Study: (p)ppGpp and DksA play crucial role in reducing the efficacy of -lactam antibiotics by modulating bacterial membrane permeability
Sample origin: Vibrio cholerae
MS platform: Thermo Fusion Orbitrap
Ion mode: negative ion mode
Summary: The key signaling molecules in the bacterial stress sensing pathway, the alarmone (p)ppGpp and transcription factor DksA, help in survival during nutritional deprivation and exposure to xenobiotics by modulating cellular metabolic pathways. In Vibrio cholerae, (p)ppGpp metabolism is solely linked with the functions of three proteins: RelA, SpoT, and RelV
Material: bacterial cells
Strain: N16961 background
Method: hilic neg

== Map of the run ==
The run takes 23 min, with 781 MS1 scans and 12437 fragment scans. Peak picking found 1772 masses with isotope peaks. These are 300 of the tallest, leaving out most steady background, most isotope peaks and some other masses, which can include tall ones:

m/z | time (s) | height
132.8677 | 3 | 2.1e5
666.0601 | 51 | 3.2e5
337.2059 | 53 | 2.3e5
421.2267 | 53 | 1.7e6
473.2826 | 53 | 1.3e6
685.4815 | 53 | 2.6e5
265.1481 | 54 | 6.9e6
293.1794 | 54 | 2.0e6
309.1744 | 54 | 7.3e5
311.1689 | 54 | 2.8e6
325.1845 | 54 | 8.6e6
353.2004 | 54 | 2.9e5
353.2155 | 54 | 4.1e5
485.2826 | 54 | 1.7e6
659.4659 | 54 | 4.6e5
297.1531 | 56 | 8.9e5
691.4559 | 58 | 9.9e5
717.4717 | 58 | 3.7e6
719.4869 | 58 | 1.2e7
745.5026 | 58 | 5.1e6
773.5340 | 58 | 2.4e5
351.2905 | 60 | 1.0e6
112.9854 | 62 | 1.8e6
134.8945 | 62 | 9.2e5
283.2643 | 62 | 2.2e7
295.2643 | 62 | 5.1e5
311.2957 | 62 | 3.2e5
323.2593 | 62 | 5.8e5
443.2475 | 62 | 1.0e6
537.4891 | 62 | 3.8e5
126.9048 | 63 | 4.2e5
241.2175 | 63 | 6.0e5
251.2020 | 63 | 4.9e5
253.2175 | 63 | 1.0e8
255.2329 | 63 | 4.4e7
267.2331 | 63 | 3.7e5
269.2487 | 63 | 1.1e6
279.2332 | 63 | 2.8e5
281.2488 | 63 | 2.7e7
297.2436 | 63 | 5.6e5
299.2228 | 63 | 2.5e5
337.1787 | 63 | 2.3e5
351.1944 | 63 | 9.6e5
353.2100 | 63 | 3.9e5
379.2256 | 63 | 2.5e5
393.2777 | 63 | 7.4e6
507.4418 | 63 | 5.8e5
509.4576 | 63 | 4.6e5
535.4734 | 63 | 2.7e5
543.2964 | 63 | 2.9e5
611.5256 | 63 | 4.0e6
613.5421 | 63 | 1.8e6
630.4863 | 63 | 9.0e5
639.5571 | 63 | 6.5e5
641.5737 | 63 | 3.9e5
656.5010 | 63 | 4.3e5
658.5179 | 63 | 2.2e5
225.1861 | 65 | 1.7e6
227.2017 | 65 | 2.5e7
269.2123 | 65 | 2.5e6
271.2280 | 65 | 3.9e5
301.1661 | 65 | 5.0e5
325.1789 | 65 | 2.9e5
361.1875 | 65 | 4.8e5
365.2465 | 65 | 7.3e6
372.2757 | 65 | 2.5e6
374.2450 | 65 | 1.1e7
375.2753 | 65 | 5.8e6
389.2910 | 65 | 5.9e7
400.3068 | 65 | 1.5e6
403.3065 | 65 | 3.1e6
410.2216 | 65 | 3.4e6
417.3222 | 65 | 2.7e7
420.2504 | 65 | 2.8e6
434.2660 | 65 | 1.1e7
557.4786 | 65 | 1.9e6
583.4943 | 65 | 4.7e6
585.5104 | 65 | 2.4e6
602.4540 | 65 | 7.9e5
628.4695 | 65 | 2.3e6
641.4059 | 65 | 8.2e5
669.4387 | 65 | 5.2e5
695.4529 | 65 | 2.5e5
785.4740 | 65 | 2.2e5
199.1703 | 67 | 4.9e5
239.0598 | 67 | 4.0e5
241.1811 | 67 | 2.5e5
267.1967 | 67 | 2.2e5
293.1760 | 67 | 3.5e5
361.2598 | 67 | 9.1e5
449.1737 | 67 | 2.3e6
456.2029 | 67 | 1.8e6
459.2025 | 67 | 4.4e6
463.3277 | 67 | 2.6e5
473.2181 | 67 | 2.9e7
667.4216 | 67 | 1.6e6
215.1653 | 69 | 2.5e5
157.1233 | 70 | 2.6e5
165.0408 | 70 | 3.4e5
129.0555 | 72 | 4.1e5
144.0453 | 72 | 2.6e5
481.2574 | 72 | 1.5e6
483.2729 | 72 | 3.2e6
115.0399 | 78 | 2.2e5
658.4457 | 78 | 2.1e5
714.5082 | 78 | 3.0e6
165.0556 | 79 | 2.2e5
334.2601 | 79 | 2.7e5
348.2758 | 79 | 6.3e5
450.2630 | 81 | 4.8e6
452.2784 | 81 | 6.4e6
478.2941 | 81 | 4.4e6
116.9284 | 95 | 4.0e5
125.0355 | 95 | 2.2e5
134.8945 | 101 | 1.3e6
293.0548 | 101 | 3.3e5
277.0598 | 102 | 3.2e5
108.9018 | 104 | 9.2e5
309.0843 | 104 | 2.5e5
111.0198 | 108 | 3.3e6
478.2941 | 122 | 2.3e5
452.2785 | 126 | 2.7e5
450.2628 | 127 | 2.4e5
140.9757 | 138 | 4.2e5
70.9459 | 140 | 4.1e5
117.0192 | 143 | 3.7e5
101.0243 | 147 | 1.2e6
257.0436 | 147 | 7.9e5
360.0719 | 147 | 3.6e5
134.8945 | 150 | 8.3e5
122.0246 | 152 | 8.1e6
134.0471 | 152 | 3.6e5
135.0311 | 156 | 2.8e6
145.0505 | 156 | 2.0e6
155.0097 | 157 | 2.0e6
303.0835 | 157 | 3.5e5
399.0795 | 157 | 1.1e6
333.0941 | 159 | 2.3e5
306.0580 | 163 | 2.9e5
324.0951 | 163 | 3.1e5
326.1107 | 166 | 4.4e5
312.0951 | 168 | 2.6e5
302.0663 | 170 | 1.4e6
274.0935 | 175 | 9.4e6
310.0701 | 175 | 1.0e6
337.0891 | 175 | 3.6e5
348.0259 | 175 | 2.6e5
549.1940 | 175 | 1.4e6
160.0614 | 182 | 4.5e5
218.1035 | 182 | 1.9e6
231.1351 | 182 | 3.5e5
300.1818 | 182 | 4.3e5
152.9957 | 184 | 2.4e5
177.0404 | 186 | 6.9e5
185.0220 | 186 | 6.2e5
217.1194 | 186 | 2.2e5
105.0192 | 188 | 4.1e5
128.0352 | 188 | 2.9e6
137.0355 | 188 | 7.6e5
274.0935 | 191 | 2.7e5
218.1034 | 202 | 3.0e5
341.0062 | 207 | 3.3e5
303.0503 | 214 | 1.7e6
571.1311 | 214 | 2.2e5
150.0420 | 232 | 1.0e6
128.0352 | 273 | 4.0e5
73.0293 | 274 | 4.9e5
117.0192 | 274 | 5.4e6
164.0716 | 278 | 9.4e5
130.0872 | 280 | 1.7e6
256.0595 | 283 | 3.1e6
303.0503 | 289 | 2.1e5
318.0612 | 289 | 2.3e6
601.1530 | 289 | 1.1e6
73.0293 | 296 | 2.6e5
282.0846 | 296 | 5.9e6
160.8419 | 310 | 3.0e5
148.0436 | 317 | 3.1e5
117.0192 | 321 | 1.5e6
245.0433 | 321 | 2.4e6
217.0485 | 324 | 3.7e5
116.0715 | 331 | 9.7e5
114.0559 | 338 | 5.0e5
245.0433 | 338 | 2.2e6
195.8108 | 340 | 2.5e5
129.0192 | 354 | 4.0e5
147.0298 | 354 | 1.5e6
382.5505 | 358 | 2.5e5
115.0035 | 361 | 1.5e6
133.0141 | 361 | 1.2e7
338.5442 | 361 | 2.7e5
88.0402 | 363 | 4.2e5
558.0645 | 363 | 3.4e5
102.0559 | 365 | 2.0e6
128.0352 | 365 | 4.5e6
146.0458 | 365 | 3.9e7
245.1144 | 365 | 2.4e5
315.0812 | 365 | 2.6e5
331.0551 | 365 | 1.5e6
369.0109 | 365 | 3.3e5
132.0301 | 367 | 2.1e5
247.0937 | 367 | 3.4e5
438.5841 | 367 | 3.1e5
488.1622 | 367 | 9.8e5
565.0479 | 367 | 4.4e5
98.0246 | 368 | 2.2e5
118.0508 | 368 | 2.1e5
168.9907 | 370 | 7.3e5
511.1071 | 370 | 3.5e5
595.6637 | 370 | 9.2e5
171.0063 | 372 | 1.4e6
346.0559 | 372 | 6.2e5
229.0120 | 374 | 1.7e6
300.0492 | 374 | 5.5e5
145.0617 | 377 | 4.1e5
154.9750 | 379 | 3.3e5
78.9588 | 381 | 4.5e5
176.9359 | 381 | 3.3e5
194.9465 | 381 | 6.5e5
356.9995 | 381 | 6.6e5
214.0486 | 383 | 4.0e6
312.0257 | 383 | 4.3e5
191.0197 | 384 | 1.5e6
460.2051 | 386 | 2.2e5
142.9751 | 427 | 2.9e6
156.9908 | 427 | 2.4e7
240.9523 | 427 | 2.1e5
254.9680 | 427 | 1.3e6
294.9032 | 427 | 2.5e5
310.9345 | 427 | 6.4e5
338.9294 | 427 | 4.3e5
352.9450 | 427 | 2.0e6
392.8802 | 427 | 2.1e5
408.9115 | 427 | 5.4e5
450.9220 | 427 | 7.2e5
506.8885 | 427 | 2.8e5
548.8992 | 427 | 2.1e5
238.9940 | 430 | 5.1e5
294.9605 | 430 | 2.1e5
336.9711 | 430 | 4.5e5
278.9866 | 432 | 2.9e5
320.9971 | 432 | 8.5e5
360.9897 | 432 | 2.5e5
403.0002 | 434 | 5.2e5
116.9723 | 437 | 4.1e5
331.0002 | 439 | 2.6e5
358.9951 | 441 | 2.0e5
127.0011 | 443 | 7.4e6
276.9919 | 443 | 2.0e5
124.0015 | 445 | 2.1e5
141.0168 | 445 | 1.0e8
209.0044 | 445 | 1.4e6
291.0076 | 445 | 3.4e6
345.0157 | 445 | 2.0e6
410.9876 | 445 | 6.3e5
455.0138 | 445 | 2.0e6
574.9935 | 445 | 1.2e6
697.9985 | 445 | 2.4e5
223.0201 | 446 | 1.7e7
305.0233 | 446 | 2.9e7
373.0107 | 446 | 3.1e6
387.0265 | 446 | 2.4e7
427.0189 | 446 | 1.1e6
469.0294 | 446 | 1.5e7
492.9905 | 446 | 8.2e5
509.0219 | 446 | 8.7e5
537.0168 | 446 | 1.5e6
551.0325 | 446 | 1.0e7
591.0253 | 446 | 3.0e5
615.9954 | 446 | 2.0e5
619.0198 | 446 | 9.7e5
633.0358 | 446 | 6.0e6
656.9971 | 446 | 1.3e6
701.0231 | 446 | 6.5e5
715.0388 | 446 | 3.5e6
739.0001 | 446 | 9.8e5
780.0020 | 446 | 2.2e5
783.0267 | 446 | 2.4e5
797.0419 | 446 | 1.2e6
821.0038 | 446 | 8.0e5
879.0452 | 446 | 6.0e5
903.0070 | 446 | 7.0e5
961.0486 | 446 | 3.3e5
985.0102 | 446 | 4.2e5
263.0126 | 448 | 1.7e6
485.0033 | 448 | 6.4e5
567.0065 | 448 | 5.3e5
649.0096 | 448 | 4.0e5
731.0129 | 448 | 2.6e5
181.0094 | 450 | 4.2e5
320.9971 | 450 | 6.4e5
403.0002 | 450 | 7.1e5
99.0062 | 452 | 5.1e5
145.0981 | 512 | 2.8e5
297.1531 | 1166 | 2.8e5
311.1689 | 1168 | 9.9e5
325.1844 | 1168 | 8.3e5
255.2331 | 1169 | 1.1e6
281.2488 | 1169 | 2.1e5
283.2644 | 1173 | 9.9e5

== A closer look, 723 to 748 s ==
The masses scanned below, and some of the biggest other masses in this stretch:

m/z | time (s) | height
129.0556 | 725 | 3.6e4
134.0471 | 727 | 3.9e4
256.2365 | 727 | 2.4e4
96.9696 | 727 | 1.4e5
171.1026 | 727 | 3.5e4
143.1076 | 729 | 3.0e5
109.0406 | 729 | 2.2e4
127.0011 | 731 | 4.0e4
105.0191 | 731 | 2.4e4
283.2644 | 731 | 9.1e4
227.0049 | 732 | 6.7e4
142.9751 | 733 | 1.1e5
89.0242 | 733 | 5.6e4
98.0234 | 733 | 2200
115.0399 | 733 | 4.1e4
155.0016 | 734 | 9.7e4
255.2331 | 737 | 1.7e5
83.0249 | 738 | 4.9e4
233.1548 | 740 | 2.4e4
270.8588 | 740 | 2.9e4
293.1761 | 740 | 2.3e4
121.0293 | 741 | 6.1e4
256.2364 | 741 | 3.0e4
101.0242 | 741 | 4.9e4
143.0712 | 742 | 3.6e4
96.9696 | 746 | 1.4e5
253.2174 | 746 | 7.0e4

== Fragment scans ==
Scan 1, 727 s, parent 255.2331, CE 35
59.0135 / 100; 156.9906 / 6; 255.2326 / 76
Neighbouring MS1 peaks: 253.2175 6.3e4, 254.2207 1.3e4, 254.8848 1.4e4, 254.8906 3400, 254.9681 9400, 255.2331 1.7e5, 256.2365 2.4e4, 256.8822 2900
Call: Likely formula C16H32O2 ([M-H]-, ion C16H31O2-). This scan alone may not settle the call.
Fragment ions: 59.0135 C2H3O2-; 255.2326 C16H31O2- (precursor)
Possible structures for C16H32O2 [M-H]- (probability): 0.11 Tetradecyl acetate, CCCCCCCCCCCCCCOC(C)=O; 0.03 tetradecan-2-yl acetate, CCCCCCCCCCCCC(C)OC(C)=O; 0.86 none of these

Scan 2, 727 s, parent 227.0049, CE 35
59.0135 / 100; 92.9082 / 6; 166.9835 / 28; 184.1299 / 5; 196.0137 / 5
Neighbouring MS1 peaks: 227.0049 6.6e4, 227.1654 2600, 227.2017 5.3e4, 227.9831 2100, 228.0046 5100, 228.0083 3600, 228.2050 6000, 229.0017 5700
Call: Losses from the precursor: C2H4O2 to 166.9835. Tentative formulas, best first: C6H11O5S2- 0.51. If right, neutral C6H12O5S2, [M-H]-. Assuming C6H11O5S2-: fragment formulas: 166.9835 C4H7O3S2-, 59.0135 C2H3O2-.

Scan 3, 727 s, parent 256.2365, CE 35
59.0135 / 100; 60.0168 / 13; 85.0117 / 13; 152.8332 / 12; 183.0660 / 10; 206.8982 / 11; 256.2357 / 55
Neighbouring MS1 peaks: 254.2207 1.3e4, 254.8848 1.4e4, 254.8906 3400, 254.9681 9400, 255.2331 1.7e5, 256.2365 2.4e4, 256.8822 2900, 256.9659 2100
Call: Ion formula C16H31O2-; adduct and structure open. The selected precursor is its M+1 isotope peak.

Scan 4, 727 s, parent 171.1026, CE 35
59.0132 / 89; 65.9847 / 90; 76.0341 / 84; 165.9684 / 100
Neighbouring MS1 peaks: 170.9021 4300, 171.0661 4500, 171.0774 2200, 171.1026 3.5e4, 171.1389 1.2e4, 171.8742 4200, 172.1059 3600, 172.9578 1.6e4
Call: Ion formula C9H15O3-; adduct and structure open. Much of the strong signal is not assigned to this ion.

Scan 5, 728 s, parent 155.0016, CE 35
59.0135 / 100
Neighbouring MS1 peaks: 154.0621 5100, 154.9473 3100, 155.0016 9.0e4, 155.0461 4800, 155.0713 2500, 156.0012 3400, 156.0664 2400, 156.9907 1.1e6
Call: Best ion formula, uncertain: C3H7O5S-. The call may need more than this one scan.
Fragment ions: 59.0135 C2H3O2-
Possible structures for C3H8O5S [M-H]- (probability): 0.45 LLQ, O=S(=O)(O)CC(O)CO; 0.03 2,2-dihydroxypropane-1-sulfonic acid, CC(O)(O)CS(=O)(=O)O; 0.52 none of these

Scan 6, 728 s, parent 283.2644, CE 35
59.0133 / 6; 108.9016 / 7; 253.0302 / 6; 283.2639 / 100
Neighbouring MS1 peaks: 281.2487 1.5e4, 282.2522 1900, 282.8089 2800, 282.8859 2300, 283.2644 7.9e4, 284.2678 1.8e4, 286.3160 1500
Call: Best ion formula, uncertain: C18H35O2-.

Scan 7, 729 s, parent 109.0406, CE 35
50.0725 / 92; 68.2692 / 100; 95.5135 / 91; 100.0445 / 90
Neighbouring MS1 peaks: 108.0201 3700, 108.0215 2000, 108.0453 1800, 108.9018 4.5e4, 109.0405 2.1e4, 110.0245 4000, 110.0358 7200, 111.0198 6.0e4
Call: Ion formula C5H5N2O-; adduct and structure open. This scan alone may not settle the call. Much of the strong signal is not assigned to this ion. The spectrum may be mixed.

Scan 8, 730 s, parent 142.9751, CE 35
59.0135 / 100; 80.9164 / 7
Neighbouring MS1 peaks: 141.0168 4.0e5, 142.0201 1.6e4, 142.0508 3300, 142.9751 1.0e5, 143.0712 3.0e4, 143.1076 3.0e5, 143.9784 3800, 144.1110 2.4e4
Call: Best ion formula, uncertain: C2H4ClO5-. This ion alone may not settle the call. The spectrum may be mixed.

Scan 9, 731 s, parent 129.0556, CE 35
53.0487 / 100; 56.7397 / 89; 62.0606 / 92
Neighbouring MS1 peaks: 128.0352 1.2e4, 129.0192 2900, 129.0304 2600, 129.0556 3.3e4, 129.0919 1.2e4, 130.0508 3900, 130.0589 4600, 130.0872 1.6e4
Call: Best ion formula, uncertain: C6H9O3-. This scan alone may not settle the call. Much of the strong signal is not assigned to this ion.

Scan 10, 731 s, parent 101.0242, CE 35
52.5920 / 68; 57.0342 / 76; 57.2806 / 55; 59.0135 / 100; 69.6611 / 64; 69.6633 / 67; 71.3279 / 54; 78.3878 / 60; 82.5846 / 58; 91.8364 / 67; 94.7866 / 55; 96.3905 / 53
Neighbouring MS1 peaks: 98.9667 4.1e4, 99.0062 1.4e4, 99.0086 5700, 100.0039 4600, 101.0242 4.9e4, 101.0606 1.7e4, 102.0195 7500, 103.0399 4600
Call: Ion formula C4H5O3-; adduct and structure open. Much of the strong signal is not assigned to this ion.

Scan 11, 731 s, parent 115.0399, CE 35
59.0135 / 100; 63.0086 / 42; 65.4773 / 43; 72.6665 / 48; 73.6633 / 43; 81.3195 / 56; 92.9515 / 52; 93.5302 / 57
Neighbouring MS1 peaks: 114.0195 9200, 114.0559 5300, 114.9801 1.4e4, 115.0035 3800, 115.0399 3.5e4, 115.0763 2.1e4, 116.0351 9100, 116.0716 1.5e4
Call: Likely formula C5H8O3 ([M-H]-, ion C5H7O3-). Much of the strong signal is not assigned to this ion. The spectrum may be mixed.

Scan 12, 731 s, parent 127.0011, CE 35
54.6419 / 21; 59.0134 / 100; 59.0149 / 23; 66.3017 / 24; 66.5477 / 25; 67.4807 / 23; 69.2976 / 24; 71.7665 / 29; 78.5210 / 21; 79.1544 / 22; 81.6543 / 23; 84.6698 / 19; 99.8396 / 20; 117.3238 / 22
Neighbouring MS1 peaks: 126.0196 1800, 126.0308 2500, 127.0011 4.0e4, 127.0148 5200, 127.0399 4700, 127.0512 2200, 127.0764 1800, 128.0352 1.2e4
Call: Ion formula C3H4NaO4-; adduct and structure open. This ion alone may not settle the call. Much of the strong signal is not assigned to this ion.

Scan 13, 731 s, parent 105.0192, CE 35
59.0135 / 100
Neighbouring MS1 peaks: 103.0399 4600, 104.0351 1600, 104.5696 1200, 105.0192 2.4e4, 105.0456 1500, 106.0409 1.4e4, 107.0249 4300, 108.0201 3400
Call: Ion formula C3H5O4-; adduct and structure open. This scan alone may not settle the call.
Fragment ions: 59.0135 C2H3O2-

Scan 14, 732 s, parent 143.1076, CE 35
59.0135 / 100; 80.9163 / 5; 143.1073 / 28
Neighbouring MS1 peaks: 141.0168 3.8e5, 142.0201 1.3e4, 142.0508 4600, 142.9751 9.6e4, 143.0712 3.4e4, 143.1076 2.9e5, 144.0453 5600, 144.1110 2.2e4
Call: Likely formula C8H16O2 ([M-H]-, ion C8H15O2-).
Fragment ions: 59.0135 C2H3O2-; 143.1073 C8H15O2- (precursor)
Possible structures for C8H16O2 [M-H]- (probability): 0.25 Hexyl acetate, CCCCCCOC(C)=O; 0.75 none of these

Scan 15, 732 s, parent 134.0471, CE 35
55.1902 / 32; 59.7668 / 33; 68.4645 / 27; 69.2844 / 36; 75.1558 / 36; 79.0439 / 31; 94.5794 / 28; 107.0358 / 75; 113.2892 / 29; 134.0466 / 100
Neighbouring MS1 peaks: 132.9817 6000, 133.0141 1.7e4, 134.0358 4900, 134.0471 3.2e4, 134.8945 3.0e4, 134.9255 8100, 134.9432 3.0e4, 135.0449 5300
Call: Ion formula C5H4N5-; adduct and structure open. This scan alone may not settle the call. Much of the strong signal is not assigned to this ion.

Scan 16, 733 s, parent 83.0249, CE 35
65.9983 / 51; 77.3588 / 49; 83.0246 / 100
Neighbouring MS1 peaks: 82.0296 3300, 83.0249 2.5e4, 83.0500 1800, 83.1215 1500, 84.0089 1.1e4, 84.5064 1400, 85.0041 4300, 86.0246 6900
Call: Likely formula C3H4N2O ([M-H]-, ion C3H3N2O-). This scan alone may not settle the call.
Fragment ions: 65.9983 C3NO-; 83.0246 C3H3N2O- (precursor)

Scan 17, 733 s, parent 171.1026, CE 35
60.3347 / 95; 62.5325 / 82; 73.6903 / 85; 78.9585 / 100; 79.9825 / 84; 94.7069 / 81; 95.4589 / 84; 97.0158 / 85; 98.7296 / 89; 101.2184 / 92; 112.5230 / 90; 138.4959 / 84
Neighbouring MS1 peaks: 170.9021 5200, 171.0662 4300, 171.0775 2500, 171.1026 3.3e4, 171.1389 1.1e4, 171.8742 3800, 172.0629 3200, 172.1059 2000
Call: Best ion formula, uncertain: C9H15O3-. Much of the strong signal is not assigned to this ion.

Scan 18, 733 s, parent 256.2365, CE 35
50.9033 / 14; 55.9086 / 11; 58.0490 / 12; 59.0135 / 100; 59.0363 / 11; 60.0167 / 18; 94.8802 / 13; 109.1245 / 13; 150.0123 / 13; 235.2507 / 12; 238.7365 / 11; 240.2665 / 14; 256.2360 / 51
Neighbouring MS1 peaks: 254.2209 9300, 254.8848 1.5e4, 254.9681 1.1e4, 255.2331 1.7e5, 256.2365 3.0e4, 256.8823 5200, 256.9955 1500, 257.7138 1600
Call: Ion formula C16H31O2-; adduct and structure open. The selected precursor is its M+1 isotope peak.

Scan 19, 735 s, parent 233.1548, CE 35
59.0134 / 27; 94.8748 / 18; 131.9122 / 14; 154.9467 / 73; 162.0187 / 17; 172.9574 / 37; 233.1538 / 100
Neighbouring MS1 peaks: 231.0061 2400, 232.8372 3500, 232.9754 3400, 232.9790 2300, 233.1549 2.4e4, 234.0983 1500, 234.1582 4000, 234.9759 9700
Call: Best ion formula, uncertain: C15H21O2-. This scan alone may not settle the call. Much of the strong signal is not assigned to this ion.

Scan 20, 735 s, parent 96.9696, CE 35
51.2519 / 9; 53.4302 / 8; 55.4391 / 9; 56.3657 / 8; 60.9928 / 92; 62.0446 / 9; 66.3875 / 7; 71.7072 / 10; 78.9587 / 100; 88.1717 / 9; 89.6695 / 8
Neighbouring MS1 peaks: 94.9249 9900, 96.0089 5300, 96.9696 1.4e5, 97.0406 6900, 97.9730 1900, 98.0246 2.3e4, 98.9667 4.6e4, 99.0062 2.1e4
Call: Best ion formula, uncertain: CH2ClO3-. This scan alone may not settle the call.
Fragment ions: 60.9928 CHO3-; 78.9587 CClO2-

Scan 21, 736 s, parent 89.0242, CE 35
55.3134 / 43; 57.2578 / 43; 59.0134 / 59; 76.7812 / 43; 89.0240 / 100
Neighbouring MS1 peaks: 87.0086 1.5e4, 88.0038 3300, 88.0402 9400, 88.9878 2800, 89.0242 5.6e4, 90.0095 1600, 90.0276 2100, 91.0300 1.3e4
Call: Best ion formula, uncertain: C3H5O3-. May be an in-source fragment.

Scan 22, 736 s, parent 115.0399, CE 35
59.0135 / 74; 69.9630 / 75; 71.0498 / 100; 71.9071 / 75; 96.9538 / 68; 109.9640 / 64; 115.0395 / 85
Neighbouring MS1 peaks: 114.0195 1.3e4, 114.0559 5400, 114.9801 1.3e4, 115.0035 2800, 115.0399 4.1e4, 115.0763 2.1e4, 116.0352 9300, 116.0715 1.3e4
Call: Ion formula C5H7O3-; adduct and structure open. This scan alone may not settle the call. Much of the strong signal is not assigned to this ion.

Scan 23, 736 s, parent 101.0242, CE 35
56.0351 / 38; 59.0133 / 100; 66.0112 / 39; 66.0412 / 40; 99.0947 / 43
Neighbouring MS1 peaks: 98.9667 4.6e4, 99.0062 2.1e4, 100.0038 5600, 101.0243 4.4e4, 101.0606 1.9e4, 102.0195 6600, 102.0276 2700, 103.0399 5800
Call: Ion formula C4H5O3-; adduct and structure open. This scan alone may not settle the call.
Fragment ions: 59.0133 C2H3O2-; 66.0112 C4H2O-•

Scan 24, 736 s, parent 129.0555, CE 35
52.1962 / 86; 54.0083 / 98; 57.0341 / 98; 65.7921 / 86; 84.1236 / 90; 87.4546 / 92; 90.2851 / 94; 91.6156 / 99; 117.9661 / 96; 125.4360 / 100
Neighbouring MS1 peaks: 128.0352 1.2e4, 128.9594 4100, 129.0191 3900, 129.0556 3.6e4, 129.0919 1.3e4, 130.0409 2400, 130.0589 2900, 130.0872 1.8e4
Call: Best ion formula, uncertain: C6H9O3-. Much of the strong signal is not assigned to this ion.

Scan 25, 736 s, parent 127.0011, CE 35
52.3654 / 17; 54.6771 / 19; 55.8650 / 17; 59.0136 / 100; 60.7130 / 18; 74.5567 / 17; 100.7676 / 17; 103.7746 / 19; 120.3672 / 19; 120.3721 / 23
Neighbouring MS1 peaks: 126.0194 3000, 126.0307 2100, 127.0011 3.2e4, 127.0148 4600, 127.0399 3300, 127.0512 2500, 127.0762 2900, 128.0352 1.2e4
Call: Ion formula C3H4NaO4-; adduct and structure open. This ion alone may not settle the call. Much of the strong signal is not assigned to this ion.

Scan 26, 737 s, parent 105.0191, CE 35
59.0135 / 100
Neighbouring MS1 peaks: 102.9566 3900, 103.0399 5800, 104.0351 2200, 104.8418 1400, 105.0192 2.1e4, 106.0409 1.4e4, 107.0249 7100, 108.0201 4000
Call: Best ion formula, uncertain: C3H5O4-.
Fragment ions: 59.0135 C2H3O2-

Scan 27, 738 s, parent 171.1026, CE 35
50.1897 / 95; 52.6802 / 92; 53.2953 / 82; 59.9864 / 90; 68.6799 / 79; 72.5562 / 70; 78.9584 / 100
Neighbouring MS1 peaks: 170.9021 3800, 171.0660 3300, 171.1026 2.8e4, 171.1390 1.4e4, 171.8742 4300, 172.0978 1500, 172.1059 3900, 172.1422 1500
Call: Best ion formula, uncertain: C9H15O3-. This scan alone may not settle the call. Much of the strong signal is not assigned to this ion.

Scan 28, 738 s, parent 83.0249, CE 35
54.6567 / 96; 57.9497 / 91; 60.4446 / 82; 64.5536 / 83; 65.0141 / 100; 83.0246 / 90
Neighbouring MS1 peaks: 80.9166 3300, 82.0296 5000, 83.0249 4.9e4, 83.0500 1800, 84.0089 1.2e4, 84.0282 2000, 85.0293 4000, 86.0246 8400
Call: Best ion formula, uncertain: C3H3N2O-. This scan alone may not settle the call. Much of the strong signal is not assigned to this ion.

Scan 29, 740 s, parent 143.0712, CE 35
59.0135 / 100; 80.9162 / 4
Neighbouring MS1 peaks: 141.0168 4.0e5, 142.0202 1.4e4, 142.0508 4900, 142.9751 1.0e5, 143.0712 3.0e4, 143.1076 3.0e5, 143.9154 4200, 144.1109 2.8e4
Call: Likely formula C7H12O3 ([M-H]-, ion C7H11O3-). The spectrum may be mixed.
Fragment ions: 59.0135 C2H3O2-

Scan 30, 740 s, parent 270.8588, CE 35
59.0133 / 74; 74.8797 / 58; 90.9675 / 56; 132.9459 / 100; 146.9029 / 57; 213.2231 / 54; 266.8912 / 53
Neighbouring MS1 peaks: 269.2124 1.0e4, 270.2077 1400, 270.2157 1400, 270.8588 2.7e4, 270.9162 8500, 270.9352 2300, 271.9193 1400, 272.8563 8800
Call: Likely inorganic or metal-containing ion.

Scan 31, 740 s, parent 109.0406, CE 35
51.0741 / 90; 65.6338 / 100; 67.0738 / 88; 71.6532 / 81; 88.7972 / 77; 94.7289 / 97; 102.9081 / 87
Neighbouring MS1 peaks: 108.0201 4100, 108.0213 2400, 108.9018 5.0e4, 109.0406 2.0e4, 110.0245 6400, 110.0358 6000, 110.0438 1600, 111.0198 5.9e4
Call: Ion formula C5H5N2O-; adduct and structure open. This scan alone may not settle the call. Much of the strong signal is not assigned to this ion. The spectrum may be mixed.

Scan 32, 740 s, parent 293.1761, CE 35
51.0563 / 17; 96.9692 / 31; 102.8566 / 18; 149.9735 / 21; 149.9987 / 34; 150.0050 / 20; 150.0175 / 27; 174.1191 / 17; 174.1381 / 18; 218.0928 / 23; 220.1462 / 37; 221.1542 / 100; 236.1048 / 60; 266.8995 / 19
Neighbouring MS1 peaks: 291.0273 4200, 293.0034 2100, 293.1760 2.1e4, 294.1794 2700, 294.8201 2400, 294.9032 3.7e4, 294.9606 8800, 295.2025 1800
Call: Ion formula C17H25O4-; adduct and structure open. Much of the strong signal is not assigned to this ion.

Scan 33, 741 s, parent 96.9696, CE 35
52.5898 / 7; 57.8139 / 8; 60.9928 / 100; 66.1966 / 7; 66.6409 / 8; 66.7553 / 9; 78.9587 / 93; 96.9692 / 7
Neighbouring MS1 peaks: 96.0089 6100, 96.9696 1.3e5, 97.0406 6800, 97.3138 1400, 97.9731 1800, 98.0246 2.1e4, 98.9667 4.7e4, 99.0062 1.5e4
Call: Best ion formula, uncertain: CH2ClO3-. This scan alone may not settle the call.
Fragment ions: 60.9928 CHO3-; 78.9587 CClO2-; 96.9692 CH2ClO3- (precursor)

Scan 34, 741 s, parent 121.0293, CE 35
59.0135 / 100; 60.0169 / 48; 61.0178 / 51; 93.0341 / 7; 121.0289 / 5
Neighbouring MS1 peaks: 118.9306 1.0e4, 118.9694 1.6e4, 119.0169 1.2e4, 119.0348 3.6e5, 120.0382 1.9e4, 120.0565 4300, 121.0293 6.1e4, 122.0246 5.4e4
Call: Likely formula C7H6O2 ([M-H]-, ion C7H5O2-).

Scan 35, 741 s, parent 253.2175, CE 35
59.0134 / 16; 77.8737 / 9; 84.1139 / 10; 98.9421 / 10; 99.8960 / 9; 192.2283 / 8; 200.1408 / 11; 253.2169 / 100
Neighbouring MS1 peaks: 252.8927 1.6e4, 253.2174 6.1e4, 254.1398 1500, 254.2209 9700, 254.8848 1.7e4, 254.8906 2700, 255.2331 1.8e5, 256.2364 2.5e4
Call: Best ion formula, uncertain: C16H29O2-.

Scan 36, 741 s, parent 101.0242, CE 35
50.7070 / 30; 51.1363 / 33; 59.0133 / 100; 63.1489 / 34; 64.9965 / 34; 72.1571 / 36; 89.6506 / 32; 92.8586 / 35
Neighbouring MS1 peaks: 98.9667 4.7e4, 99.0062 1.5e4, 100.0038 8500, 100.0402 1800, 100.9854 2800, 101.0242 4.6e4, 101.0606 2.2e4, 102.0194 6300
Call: Best ion formula, uncertain: C4H5O3-. Much of the strong signal is not assigned to this ion.

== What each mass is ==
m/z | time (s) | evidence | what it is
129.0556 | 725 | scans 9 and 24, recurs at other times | tentatively C6H9O3- (the spectrum may be mixed) (perhaps background, or a peak's tail)
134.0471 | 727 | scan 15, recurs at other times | probably C5H4N5- (the spectrum may be mixed) (perhaps background, or a peak's tail)
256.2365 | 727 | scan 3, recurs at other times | perhaps an isotope peak of C16H31O2- (perhaps background, or a peak's tail)
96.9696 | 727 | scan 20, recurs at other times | tentatively CH2ClO3- (perhaps background, or a peak's tail)
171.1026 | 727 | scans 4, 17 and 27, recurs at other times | probably C9H15O3- (the spectrum may be mixed) (perhaps background, or a peak's tail)
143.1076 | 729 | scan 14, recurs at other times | probably C8H16O2 [M-H]- (perhaps background, or a peak's tail)
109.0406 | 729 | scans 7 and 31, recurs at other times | probably C5H5N2O- (the spectrum may be mixed) (perhaps background, or a peak's tail)
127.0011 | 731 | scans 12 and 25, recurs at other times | probably C3H4NaO4- (the spectrum may be mixed) (perhaps background, or a peak's tail)
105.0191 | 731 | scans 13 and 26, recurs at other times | probably C3H5O4- (perhaps background, or a peak's tail)
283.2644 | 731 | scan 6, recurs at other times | tentatively C18H35O2- (perhaps background, or a peak's tail)
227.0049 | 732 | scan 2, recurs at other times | not assigned (perhaps background, or a peak's tail)
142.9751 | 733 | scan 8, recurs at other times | tentatively C2H4ClO5- (the spectrum may be mixed) (perhaps background, or a peak's tail)
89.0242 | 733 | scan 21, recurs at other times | tentatively C3H5O3- (perhaps background, or a peak's tail)
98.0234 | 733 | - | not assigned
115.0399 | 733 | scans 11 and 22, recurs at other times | probably C5H8O3 [M-H]- (the spectrum may be mixed) (perhaps background, or a peak's tail)
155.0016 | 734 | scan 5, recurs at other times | tentatively C3H7O5S- (perhaps background, or a peak's tail)
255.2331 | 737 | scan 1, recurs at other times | probably C16H32O2 [M-H]- (perhaps background, or a peak's tail)
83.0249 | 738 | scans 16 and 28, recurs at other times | probably C3H4N2O [M-H]- (perhaps background, or a peak's tail)
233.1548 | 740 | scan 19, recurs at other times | tentatively C15H21O2- (the spectrum may be mixed) (perhaps background, or a peak's tail)
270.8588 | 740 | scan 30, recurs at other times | probably an inorganic or metal-containing ion (perhaps background, or a peak's tail)
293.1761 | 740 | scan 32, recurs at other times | probably C17H25O4- (the spectrum may be mixed) (perhaps background, or a peak's tail)
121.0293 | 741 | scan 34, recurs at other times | probably C7H6O2 [M-H]- (perhaps background, or a peak's tail)
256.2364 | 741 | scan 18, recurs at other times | perhaps an isotope peak of C16H31O2- (perhaps background, or a peak's tail)
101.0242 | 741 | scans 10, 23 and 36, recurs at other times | probably C4H5O3- (the spectrum may be mixed) (perhaps background, or a peak's tail)
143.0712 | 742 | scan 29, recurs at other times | probably C7H12O3 [M-H]- (the spectrum may be mixed) (perhaps background, or a peak's tail)
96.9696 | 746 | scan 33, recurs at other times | tentatively CH2ClO3- (perhaps background, or a peak's tail)
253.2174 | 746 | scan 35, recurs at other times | tentatively C16H29O2- (perhaps background, or a peak's tail)